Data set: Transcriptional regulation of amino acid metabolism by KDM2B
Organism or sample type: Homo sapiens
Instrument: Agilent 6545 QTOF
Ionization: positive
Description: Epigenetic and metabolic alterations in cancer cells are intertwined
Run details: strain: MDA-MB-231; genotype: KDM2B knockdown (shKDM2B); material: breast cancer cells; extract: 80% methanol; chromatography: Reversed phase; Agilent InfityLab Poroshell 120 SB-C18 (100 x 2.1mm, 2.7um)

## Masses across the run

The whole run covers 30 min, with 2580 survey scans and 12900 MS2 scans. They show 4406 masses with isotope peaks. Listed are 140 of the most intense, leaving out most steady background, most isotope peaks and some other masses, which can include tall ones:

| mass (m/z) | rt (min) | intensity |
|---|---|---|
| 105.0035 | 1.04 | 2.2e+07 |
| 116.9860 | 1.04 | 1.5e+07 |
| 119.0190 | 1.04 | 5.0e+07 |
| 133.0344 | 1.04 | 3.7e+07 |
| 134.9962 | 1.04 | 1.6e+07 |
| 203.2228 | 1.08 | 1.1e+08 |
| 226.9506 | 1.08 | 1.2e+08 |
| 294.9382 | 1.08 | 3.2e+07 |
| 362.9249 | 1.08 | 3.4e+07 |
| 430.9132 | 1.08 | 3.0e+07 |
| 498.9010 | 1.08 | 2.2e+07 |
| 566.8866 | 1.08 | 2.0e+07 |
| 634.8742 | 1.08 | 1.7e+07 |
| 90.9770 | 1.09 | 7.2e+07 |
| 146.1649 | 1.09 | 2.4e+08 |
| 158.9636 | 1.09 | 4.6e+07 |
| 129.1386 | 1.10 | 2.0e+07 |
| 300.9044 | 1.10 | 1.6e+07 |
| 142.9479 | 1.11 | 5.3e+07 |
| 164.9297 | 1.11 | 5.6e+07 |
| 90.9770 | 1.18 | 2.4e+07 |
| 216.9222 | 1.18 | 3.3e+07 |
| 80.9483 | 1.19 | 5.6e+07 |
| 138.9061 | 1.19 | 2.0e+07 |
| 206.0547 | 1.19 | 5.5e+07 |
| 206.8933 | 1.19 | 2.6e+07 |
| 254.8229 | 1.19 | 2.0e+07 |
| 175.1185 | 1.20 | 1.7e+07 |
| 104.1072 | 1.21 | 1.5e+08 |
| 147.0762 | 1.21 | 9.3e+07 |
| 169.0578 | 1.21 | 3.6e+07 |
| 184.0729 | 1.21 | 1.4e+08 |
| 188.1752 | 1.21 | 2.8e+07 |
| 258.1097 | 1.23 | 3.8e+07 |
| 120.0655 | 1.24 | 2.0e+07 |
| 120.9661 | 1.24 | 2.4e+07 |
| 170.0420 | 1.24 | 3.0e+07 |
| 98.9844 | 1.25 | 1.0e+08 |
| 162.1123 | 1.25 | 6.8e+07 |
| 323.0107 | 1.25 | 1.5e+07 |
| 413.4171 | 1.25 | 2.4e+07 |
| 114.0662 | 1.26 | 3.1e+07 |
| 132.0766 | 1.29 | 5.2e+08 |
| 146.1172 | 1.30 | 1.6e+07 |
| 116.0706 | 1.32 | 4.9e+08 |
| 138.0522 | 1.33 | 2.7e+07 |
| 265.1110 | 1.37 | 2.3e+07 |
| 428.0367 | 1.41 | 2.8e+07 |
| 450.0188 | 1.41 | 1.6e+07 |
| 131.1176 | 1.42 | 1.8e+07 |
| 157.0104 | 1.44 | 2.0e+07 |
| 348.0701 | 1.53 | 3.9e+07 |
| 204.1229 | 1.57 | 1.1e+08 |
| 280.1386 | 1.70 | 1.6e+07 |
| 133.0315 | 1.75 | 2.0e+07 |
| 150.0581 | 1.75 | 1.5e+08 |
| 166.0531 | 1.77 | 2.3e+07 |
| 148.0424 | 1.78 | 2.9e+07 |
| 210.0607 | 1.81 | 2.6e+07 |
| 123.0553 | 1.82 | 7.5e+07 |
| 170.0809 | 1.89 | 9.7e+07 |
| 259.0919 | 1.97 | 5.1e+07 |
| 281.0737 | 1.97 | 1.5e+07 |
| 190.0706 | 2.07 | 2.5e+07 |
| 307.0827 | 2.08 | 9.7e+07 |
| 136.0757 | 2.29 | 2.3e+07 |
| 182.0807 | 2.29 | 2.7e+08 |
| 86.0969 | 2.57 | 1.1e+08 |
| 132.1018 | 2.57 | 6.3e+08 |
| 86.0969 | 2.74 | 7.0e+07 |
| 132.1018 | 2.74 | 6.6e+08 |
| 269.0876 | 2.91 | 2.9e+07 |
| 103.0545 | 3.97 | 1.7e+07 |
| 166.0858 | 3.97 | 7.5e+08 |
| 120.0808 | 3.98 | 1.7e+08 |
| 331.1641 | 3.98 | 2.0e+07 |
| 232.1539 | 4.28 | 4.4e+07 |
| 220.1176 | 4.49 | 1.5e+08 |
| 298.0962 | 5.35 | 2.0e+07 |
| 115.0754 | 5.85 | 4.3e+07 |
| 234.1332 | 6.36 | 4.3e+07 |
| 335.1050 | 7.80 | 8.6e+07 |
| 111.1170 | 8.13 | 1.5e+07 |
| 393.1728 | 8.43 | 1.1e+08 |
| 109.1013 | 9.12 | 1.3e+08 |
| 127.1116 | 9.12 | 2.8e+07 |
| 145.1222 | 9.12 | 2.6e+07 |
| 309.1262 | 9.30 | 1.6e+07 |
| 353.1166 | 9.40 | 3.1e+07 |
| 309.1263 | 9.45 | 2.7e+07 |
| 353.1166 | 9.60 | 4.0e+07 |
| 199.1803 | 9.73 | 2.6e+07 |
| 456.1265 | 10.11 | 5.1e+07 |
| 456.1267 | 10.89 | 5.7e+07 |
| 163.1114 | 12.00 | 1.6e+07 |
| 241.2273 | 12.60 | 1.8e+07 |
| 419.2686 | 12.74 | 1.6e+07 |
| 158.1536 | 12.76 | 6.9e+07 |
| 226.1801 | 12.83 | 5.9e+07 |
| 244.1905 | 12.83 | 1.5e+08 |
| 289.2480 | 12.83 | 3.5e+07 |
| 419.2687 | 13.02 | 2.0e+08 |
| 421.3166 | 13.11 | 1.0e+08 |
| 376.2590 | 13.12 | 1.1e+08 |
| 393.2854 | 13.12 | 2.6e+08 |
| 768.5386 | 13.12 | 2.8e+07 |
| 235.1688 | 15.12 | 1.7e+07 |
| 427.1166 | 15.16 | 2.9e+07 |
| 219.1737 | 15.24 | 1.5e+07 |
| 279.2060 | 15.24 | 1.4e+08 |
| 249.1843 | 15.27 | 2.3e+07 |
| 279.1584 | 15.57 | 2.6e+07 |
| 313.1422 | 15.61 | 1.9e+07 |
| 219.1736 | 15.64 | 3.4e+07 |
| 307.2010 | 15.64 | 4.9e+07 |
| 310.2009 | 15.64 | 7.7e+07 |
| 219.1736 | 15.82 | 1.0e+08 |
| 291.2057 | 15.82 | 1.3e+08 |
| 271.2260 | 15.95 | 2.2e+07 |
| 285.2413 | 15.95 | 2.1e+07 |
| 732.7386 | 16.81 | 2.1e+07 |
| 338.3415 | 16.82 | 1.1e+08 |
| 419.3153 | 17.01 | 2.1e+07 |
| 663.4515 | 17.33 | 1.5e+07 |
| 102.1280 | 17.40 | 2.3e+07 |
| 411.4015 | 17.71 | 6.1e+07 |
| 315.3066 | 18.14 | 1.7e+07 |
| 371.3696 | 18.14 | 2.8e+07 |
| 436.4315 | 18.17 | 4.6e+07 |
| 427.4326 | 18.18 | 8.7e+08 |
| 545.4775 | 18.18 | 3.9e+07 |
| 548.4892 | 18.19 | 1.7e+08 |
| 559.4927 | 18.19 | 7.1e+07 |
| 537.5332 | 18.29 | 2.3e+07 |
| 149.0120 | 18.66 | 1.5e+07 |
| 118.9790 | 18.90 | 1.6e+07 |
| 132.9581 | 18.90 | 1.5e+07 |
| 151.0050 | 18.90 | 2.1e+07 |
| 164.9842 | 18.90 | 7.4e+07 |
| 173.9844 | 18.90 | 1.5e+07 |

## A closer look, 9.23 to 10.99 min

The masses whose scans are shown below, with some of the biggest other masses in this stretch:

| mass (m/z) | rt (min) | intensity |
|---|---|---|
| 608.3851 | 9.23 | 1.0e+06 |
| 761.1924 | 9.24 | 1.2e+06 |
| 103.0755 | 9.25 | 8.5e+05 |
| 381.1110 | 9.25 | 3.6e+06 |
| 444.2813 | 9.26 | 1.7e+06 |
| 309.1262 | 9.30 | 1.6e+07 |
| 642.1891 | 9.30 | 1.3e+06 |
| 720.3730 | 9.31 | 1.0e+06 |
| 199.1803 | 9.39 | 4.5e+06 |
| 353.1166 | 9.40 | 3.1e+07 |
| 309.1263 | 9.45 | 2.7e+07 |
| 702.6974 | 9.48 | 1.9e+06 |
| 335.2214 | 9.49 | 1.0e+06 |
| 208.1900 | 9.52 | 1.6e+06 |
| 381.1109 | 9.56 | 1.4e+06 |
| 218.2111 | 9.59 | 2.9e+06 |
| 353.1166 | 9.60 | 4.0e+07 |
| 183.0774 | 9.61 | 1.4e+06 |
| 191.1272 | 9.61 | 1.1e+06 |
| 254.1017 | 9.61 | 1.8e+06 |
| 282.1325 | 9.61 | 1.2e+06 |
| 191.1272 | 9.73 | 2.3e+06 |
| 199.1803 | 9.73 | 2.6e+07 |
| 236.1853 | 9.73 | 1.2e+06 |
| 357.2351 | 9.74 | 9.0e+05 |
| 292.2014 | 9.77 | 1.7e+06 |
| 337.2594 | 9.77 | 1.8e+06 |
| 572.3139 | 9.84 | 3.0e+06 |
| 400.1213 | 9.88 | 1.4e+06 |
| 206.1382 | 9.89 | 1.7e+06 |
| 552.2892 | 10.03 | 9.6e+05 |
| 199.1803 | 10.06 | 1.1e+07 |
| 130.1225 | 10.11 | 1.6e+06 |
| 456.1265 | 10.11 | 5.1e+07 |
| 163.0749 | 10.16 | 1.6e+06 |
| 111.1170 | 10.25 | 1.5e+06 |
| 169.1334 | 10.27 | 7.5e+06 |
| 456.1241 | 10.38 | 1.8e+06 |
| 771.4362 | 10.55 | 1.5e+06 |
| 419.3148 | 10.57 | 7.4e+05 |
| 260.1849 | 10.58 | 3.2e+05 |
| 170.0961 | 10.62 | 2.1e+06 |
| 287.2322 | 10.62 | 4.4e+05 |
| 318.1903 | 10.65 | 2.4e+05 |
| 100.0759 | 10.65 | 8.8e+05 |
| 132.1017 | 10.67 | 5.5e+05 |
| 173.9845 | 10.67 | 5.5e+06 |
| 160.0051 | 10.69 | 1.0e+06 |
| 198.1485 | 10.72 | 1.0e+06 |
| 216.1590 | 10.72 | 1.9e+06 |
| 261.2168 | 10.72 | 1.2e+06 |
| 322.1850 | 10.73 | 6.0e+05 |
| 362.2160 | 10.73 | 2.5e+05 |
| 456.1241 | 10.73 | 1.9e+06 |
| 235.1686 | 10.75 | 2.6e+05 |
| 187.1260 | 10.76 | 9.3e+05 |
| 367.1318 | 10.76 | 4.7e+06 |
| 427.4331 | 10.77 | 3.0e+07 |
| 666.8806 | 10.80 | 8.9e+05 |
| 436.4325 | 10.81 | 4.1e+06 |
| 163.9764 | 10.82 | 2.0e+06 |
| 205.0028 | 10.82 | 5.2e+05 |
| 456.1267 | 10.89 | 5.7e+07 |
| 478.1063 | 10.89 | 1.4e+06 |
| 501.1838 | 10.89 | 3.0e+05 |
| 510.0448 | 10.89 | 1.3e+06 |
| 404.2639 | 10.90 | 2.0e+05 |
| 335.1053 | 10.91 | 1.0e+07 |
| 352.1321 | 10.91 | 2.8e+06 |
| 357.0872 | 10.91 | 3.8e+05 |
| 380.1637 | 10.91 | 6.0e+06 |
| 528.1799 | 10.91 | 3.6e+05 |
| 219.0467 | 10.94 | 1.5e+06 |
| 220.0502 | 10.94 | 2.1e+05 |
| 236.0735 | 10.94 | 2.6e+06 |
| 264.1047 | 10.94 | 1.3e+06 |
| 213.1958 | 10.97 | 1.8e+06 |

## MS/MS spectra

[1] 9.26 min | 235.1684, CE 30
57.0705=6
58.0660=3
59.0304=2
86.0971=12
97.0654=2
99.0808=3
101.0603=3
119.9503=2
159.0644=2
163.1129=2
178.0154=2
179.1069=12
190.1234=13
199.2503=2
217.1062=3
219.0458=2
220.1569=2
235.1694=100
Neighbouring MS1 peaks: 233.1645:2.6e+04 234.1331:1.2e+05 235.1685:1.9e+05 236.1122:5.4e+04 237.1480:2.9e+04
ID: Neutral losses: C4H8 to 179.1069. By mass alone: 101.0603 C5H9O2+, 99.0808 C6H11O+, 97.0654 C6H9O+, 86.0971 C5H12N+, 57.0705 C4H9+. Commonly read as 86.0971 (leucine or isoleucine immonium), though other structures fit. Formula: undetermined. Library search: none.

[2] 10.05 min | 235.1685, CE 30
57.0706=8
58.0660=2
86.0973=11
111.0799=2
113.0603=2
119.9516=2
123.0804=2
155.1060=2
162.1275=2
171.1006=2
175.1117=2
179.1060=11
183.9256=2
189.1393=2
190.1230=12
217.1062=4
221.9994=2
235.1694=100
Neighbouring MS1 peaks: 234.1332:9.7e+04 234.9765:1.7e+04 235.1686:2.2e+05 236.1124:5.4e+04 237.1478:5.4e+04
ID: Neutral losses: C4H8 to 179.1060. By mass alone: 113.0603 C6H9O2+, 86.0973 C5H12N+, 57.0706 C4H9+. Commonly read as 86.0973 (leucine or isoleucine immonium), though other structures fit. Formula: undetermined. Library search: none.

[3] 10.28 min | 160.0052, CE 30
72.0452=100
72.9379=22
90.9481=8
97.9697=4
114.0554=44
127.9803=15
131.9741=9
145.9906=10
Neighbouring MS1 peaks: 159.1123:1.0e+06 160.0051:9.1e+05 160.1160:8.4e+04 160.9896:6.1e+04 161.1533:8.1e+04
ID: Reads as inorganic or metal-containing ion.

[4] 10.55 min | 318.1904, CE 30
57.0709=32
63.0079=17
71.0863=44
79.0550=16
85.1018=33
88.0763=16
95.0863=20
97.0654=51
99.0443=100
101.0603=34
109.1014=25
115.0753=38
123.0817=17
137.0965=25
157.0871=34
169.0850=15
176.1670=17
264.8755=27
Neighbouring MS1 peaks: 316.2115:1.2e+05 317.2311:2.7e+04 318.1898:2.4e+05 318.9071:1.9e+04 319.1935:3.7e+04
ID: Fragment formulas: 99.0443 C5H7O2+, 97.0654 C6H9O+. Tentative composition C15H28NO6+.

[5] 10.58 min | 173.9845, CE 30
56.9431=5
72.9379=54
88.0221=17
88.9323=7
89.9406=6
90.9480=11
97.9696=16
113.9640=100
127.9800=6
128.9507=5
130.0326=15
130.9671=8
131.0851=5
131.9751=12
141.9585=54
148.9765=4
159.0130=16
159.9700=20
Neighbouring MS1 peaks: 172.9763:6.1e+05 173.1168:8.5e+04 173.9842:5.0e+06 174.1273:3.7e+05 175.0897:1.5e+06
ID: Reads as inorganic or metal-containing ion.

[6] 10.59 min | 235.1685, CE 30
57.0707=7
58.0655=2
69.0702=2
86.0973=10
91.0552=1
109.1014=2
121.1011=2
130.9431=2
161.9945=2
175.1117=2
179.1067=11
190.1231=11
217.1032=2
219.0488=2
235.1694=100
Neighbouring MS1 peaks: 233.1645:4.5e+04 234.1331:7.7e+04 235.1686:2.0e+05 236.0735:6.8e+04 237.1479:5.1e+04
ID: Neutral losses: C4H8 to 179.1067. By mass alone: 121.1011 C9H13+, 109.1014 C8H13+, 69.0702 C5H9+, 58.0655 C3H8N+, 57.0707 C4H9+. Formula: undetermined. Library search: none.

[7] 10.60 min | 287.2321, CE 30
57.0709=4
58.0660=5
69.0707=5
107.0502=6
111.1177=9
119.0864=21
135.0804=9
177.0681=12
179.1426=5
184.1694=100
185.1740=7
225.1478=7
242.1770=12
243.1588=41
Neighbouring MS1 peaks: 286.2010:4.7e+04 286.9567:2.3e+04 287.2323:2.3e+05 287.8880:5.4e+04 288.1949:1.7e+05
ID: By mass alone: 111.1177 C8H15+, 69.0707 C5H9+. Formula: undetermined. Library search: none.

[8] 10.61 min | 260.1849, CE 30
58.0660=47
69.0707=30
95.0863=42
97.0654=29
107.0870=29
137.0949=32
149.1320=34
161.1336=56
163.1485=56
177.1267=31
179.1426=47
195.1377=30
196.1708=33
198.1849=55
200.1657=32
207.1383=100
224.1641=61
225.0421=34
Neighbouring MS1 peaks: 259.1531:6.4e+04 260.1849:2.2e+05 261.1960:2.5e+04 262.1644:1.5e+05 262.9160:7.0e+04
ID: Neutral losses: 2 H2O to 224.1641, C2H4O2 to 200.1657, CH2O2 + H2O to 196.1708. Assigned ions: 207.1383 C13H19O2+, 163.1485 C12H19+, 161.1336 C12H17+, 58.0660 C3H8N+. Tentative composition C13H26NO4+.

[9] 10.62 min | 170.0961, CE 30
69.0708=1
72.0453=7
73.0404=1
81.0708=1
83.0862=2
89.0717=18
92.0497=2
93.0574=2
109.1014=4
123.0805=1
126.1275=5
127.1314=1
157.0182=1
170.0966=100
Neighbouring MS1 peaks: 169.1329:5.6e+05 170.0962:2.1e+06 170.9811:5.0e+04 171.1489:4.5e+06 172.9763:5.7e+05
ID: Assigned product ions: 92.0497 C6H6N+, 81.0708 C6H9+. Tentative composition C12H12N+.

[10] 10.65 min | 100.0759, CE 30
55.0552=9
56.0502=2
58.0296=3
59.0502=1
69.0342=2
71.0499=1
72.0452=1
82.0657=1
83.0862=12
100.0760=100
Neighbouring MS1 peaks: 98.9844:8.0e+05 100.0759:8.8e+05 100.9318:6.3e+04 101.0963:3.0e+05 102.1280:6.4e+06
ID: Neutral losses: CH5N to 69.0342, C3H6 to 58.0296, CH3NO to 55.0552. Tentative composition C5H10NO+.

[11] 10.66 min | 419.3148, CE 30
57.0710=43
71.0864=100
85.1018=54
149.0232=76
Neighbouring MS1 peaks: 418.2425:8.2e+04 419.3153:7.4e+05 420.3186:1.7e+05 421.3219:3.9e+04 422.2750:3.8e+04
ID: By mass alone: 85.1018 C6H13+, 71.0864 C5H11+. Formula: undetermined. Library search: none.

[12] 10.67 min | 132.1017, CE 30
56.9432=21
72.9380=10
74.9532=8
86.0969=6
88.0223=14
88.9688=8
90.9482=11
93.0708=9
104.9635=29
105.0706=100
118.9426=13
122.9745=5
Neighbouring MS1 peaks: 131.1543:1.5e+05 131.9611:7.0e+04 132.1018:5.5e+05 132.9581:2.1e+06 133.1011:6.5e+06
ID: Ion formula C6H14NO2+; adduct and structure open. Some main peaks are unassigned, so the spectrum may be mixed.

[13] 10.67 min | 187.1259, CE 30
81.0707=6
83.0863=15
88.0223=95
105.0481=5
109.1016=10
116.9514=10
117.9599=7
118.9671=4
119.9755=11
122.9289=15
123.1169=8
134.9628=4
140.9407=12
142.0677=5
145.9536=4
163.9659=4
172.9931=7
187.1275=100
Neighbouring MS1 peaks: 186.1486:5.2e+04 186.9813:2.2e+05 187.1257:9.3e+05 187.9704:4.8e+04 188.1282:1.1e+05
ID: Assigned ions: 109.1016 C8H13+, 88.0223 C3H6NS+, 83.0863 C6H11+. Tentatively 3-cyclohexyl-1,1-dimethylthiourea, CN(C)C(=S)NC1CCCCC1 (C9H18N2S, [M+H]+).
Chance of each structure for C9H18N2S [M+H]+: 3-cyclohexyl-1,1-dimethylthiourea, CN(C)C(=S)NC1CCCCC1 (0.60) | none of these (0.40)

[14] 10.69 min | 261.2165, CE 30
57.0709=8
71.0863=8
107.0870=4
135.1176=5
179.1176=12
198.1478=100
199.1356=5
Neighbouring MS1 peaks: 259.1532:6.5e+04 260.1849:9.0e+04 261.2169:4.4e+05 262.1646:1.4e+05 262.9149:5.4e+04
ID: By mass alone: 71.0863 C5H11+. Formula: undetermined. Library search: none.

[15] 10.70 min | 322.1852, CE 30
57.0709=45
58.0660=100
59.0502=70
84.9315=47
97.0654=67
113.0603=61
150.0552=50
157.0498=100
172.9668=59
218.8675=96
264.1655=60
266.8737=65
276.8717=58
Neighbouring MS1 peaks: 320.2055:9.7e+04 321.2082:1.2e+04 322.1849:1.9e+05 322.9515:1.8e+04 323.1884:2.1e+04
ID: Tentative composition C14H28NO7+. This scan alone may not settle the call.

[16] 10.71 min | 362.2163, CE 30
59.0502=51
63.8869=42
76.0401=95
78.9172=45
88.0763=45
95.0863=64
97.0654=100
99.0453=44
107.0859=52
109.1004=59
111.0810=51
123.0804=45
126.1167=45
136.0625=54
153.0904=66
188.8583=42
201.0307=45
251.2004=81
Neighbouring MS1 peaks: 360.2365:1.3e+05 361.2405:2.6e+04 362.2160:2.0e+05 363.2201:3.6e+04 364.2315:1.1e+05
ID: Tentative composition C17H32NO7+.
Chance of each structure for C17H28O7 [M+NH4]+: Monic acid A, CC(=CC(=O)O)CC1OCC(CC2OC2C(C)C(C)O)C(O)C1O (0.13) | none of these (0.87)

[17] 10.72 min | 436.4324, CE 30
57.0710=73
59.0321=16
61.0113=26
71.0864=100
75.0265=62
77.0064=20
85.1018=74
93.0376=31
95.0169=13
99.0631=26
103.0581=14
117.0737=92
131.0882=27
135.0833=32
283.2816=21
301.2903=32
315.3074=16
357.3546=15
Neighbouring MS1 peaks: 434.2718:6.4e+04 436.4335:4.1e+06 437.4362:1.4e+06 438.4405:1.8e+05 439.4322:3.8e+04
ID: By mass alone: 85.1018 C6H13+, 71.0864 C5H11+. Formula: undetermined. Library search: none.

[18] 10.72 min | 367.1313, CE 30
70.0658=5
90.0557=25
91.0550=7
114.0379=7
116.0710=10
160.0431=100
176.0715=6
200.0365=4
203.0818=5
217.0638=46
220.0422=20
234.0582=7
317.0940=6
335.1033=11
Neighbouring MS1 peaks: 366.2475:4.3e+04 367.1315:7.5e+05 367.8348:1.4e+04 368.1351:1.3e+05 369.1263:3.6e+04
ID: [M+H]+ of C17H22N2O5S, probably COC(=O)C(NC(=O)Cc1ccccc1)C1NC(C(=O)O)C(C)(C)S1. Likely class: Carboxylic acids and derivatives.
Chance of each structure for C17H22N2O5S [M+H]+: COC(=O)C(NC(=O)Cc1ccccc1)C1NC(C(=O)O)C(C)(C)S1 (0.72) | none of these (0.28)

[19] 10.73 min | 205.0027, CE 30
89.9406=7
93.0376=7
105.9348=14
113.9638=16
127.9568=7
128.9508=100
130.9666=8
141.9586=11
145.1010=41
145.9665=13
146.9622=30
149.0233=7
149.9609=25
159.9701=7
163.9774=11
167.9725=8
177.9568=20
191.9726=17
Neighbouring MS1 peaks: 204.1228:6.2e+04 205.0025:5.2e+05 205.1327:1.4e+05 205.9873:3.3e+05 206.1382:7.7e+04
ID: Reads as inorganic or metal-containing ion.

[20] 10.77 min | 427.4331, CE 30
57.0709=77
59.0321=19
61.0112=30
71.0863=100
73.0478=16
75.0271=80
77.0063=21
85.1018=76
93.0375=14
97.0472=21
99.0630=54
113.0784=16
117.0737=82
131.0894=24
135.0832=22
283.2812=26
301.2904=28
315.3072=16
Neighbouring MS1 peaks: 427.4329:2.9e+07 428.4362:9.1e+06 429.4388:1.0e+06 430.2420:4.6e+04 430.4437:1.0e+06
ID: By mass alone: 85.1018 C6H13+, 71.0863 C5H11+. Formula: undetermined. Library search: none.

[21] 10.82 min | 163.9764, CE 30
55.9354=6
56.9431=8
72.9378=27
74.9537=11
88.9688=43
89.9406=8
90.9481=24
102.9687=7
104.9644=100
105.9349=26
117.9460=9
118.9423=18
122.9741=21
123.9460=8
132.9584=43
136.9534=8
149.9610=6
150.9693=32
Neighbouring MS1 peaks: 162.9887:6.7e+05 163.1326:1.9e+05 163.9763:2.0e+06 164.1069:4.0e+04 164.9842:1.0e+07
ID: Reads as inorganic or metal-containing ion.

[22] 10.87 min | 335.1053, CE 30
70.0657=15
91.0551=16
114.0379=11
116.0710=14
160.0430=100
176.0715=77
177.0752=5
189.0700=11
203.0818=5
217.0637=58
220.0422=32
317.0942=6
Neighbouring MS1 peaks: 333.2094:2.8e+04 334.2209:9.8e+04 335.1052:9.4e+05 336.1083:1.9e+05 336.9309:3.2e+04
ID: Fragment formulas: 176.0715 C10H10NO2+, 160.0430 C6H10NO2S+, 91.0551 C7H7+, 70.0657 C4H8N+. [M+H]+ of Penicillin G (C16H18N2O4S); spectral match. CC1(C)SC2C(NC(=O)Cc3ccccc3)C(=O)N2C1C(=O)O. Compound class: Organic acids and derivatives > Carboxylic acids and derivatives.

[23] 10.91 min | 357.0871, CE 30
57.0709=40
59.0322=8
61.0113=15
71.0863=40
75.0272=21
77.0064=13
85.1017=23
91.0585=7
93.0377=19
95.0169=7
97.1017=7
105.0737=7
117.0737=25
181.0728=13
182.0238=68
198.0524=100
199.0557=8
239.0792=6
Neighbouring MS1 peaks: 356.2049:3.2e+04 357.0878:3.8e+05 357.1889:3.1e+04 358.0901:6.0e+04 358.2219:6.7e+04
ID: Elutes with scan 22, and together they fit one molecule, C16H18N2O4S, as [M+H]+ there and [M+Na]+ here. Tentatively Penicillin G, CC1(C)SC2C(NC(=O)Cc3ccccc3)C(=O)N2C1C(=O)O or a related isomer (C16H18N2O4S, [M+Na]+).

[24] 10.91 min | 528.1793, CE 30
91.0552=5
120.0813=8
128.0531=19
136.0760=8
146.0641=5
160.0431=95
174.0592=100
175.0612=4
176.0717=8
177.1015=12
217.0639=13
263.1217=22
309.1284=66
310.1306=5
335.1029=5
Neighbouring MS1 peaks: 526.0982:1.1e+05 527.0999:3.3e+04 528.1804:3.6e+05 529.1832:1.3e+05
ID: Likely formula C26H29N3O7S ([M+H]+, ion C26H30N3O7S+).
Chance of each structure for C26H29N3O7S [M+H]+: CC1(C)SC(C(NC(=O)Cc2ccccc2)C(=O)O)N(C(=O)CNC(=O)Cc2ccccc2)C1C(=O)O (0.43) | none of these (0.57)

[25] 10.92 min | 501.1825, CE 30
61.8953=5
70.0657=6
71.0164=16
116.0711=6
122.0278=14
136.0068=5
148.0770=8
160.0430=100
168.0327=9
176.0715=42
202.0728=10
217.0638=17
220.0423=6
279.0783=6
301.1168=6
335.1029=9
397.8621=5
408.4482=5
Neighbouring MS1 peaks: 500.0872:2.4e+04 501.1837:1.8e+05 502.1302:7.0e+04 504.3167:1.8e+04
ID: By mass alone: 116.0711 C5H10NO2+, 70.0657 C4H8N+. Formula: undetermined. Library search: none.

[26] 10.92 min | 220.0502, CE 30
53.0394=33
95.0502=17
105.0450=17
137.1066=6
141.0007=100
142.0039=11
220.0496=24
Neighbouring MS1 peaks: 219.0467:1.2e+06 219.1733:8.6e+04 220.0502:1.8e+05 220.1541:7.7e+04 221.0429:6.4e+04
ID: [M+H]+ of C12H10O2S, probably Diphenylsulfone, O=S(=O)(c1ccccc1)c1ccccc1. Likely class: Benzene and substituted derivatives. The selected precursor is its M+1 isotope peak.

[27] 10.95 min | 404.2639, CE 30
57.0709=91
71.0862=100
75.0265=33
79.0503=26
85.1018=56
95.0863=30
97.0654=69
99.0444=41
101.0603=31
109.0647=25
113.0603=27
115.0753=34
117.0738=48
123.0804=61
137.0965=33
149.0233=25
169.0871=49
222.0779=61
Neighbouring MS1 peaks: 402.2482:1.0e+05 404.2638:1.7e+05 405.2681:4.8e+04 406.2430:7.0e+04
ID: Tentative composition C20H38NO7+. This scan alone may not settle the call.

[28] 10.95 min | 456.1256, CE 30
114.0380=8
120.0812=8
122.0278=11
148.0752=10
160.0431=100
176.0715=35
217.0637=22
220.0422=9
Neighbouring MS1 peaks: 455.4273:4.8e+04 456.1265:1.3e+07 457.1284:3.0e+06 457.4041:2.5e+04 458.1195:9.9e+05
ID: Assigned ions: 176.0715 C10H10NO2+, 160.0431 C6H10NO2S+, 148.0752 C9H10NO+, 122.0278 C3H8NO2S+. Tentatively benzylpenicilloyl-cysteine, CC1(C)SC(C(NC(=O)Cc2ccccc2)C(=O)NC(CS)C(=O)O)NC1C(=O)O or a related isomer (C19H25N3O6S2, [M+H]+). Likely class: Carboxylic acids and derivatives.

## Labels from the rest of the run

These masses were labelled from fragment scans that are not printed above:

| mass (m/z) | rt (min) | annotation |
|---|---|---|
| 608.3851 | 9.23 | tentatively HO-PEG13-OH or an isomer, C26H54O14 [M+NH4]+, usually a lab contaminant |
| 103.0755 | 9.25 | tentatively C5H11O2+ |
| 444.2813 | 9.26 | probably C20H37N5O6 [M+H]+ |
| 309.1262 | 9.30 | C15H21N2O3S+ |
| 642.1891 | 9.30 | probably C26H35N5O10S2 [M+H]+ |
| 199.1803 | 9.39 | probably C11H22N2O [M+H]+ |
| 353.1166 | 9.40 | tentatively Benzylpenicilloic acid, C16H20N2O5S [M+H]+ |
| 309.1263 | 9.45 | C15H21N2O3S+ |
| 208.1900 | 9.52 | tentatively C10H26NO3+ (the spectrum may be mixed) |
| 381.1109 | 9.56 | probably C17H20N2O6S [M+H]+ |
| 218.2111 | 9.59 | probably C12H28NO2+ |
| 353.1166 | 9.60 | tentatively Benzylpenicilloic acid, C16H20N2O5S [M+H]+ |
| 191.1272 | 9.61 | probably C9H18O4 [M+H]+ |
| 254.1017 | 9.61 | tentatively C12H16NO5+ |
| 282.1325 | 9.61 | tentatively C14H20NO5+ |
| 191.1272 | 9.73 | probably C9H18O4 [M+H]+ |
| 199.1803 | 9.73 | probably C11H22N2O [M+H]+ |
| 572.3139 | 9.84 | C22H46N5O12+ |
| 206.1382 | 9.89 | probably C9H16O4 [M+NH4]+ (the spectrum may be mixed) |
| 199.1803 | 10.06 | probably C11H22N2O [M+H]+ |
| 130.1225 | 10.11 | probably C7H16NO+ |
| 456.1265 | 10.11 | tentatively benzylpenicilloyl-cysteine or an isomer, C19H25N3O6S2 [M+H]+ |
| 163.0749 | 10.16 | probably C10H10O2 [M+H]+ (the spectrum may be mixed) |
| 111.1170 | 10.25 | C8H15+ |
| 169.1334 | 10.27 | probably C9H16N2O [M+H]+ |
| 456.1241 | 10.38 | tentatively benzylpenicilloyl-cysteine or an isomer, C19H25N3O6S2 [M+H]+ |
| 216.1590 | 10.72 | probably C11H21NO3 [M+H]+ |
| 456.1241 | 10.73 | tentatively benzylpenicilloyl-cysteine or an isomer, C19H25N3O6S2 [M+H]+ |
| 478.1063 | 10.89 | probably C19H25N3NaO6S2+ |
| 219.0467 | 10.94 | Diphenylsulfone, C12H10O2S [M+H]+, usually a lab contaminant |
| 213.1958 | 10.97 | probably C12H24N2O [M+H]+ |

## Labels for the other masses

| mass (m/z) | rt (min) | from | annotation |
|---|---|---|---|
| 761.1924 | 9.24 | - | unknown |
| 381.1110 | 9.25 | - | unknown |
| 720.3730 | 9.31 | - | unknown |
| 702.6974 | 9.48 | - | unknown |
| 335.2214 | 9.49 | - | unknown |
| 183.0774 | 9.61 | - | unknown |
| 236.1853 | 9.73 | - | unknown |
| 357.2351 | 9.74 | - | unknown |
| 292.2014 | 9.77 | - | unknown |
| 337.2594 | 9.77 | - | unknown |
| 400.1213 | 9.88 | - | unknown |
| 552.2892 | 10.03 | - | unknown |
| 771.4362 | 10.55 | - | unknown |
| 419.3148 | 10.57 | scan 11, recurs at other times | unknown (perhaps background, or a peak's tail) |
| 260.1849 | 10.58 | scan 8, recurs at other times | tentatively C13H26NO4+ (perhaps background, or a peak's tail) |
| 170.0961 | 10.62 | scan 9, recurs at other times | tentatively C12H12N+ (perhaps background, or a peak's tail) |
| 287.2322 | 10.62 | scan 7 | unknown |
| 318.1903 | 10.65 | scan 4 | tentatively C15H28NO6+ |
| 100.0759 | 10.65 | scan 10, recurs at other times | tentatively C5H10NO+ (perhaps background, or a peak's tail) |
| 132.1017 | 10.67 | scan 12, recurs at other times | probably C6H14NO2+ (the spectrum may be mixed) (perhaps background, or a peak's tail) |
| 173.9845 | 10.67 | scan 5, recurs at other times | probably an inorganic or metal-containing ion (perhaps background, or a peak's tail) |
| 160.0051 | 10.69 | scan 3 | probably an inorganic or metal-containing ion |
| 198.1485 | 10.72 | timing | probably [M+H-H2O]+ of the molecule that gives 216.1590 (C11H21NO3) |
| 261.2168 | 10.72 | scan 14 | unknown |
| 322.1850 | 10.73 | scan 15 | tentatively C14H28NO7+ |
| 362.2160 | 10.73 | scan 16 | tentatively C17H32NO7+ |
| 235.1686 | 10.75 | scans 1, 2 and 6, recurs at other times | unknown (perhaps background, or a peak's tail) |
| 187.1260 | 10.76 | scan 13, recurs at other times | tentatively 3-cyclohexyl-1,1-dimethylthiourea, C9H18N2S [M+H]+ (perhaps background, or a peak's tail) |
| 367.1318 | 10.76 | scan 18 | likely COC(=O)C(NC(=O)Cc1ccccc1)C1NC(C(=O)O)C(C)(C)S1, C17H22N2O5S [M+H]+ |
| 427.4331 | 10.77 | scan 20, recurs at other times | unknown (perhaps background, or a peak's tail) |
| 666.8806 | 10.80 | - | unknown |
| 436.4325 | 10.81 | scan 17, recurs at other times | unknown (perhaps background, or a peak's tail) |
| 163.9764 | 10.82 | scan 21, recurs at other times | probably an inorganic or metal-containing ion (perhaps background, or a peak's tail) |
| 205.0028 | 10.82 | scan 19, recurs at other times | probably an inorganic or metal-containing ion (perhaps background, or a peak's tail) |
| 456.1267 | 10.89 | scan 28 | tentatively benzylpenicilloyl-cysteine or an isomer, C19H25N3O6S2 [M+H]+ |
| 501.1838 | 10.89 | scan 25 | unknown |
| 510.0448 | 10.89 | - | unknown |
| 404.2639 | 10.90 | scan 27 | tentatively C20H38NO7+ |
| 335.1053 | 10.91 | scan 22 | putatively Penicillin G, C16H18N2O4S [M+H]+ |
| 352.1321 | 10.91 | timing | probably [M+NH4]+ of the molecule that gives 335.1053 (putatively Penicillin G) |
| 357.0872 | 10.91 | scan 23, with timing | probably [M+Na]+ of the molecule that gives 335.1053 (putatively Penicillin G) |
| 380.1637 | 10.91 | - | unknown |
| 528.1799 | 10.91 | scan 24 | probably C26H29N3O7S [M+H]+ |
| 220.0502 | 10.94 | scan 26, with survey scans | probably an isotope peak of 219.0467 |
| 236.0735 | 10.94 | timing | probably [M+NH4]+ of the molecule that gives 219.0467 (Diphenylsulfone), usually a lab contaminant |
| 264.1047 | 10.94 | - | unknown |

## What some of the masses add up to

- At 10.72 min, 2 masses probably come from one molecule, C11H21NO3: 216.1590 [M+H]+ and 198.1485 [M+H-H2O]+.
- At 10.91 min, 3 masses probably come from one molecule, putatively Penicillin G (C16H18N2O4S): 335.1053 [M+H]+, 357.0872 [M+Na]+ and 352.1321 [M+NH4]+.
- At 10.94 min, 2 masses probably come from one molecule, Diphenylsulfone (C12H10O2S), usually a lab contaminant: 219.0467 [M+H]+ and 236.0735 [M+NH4]+.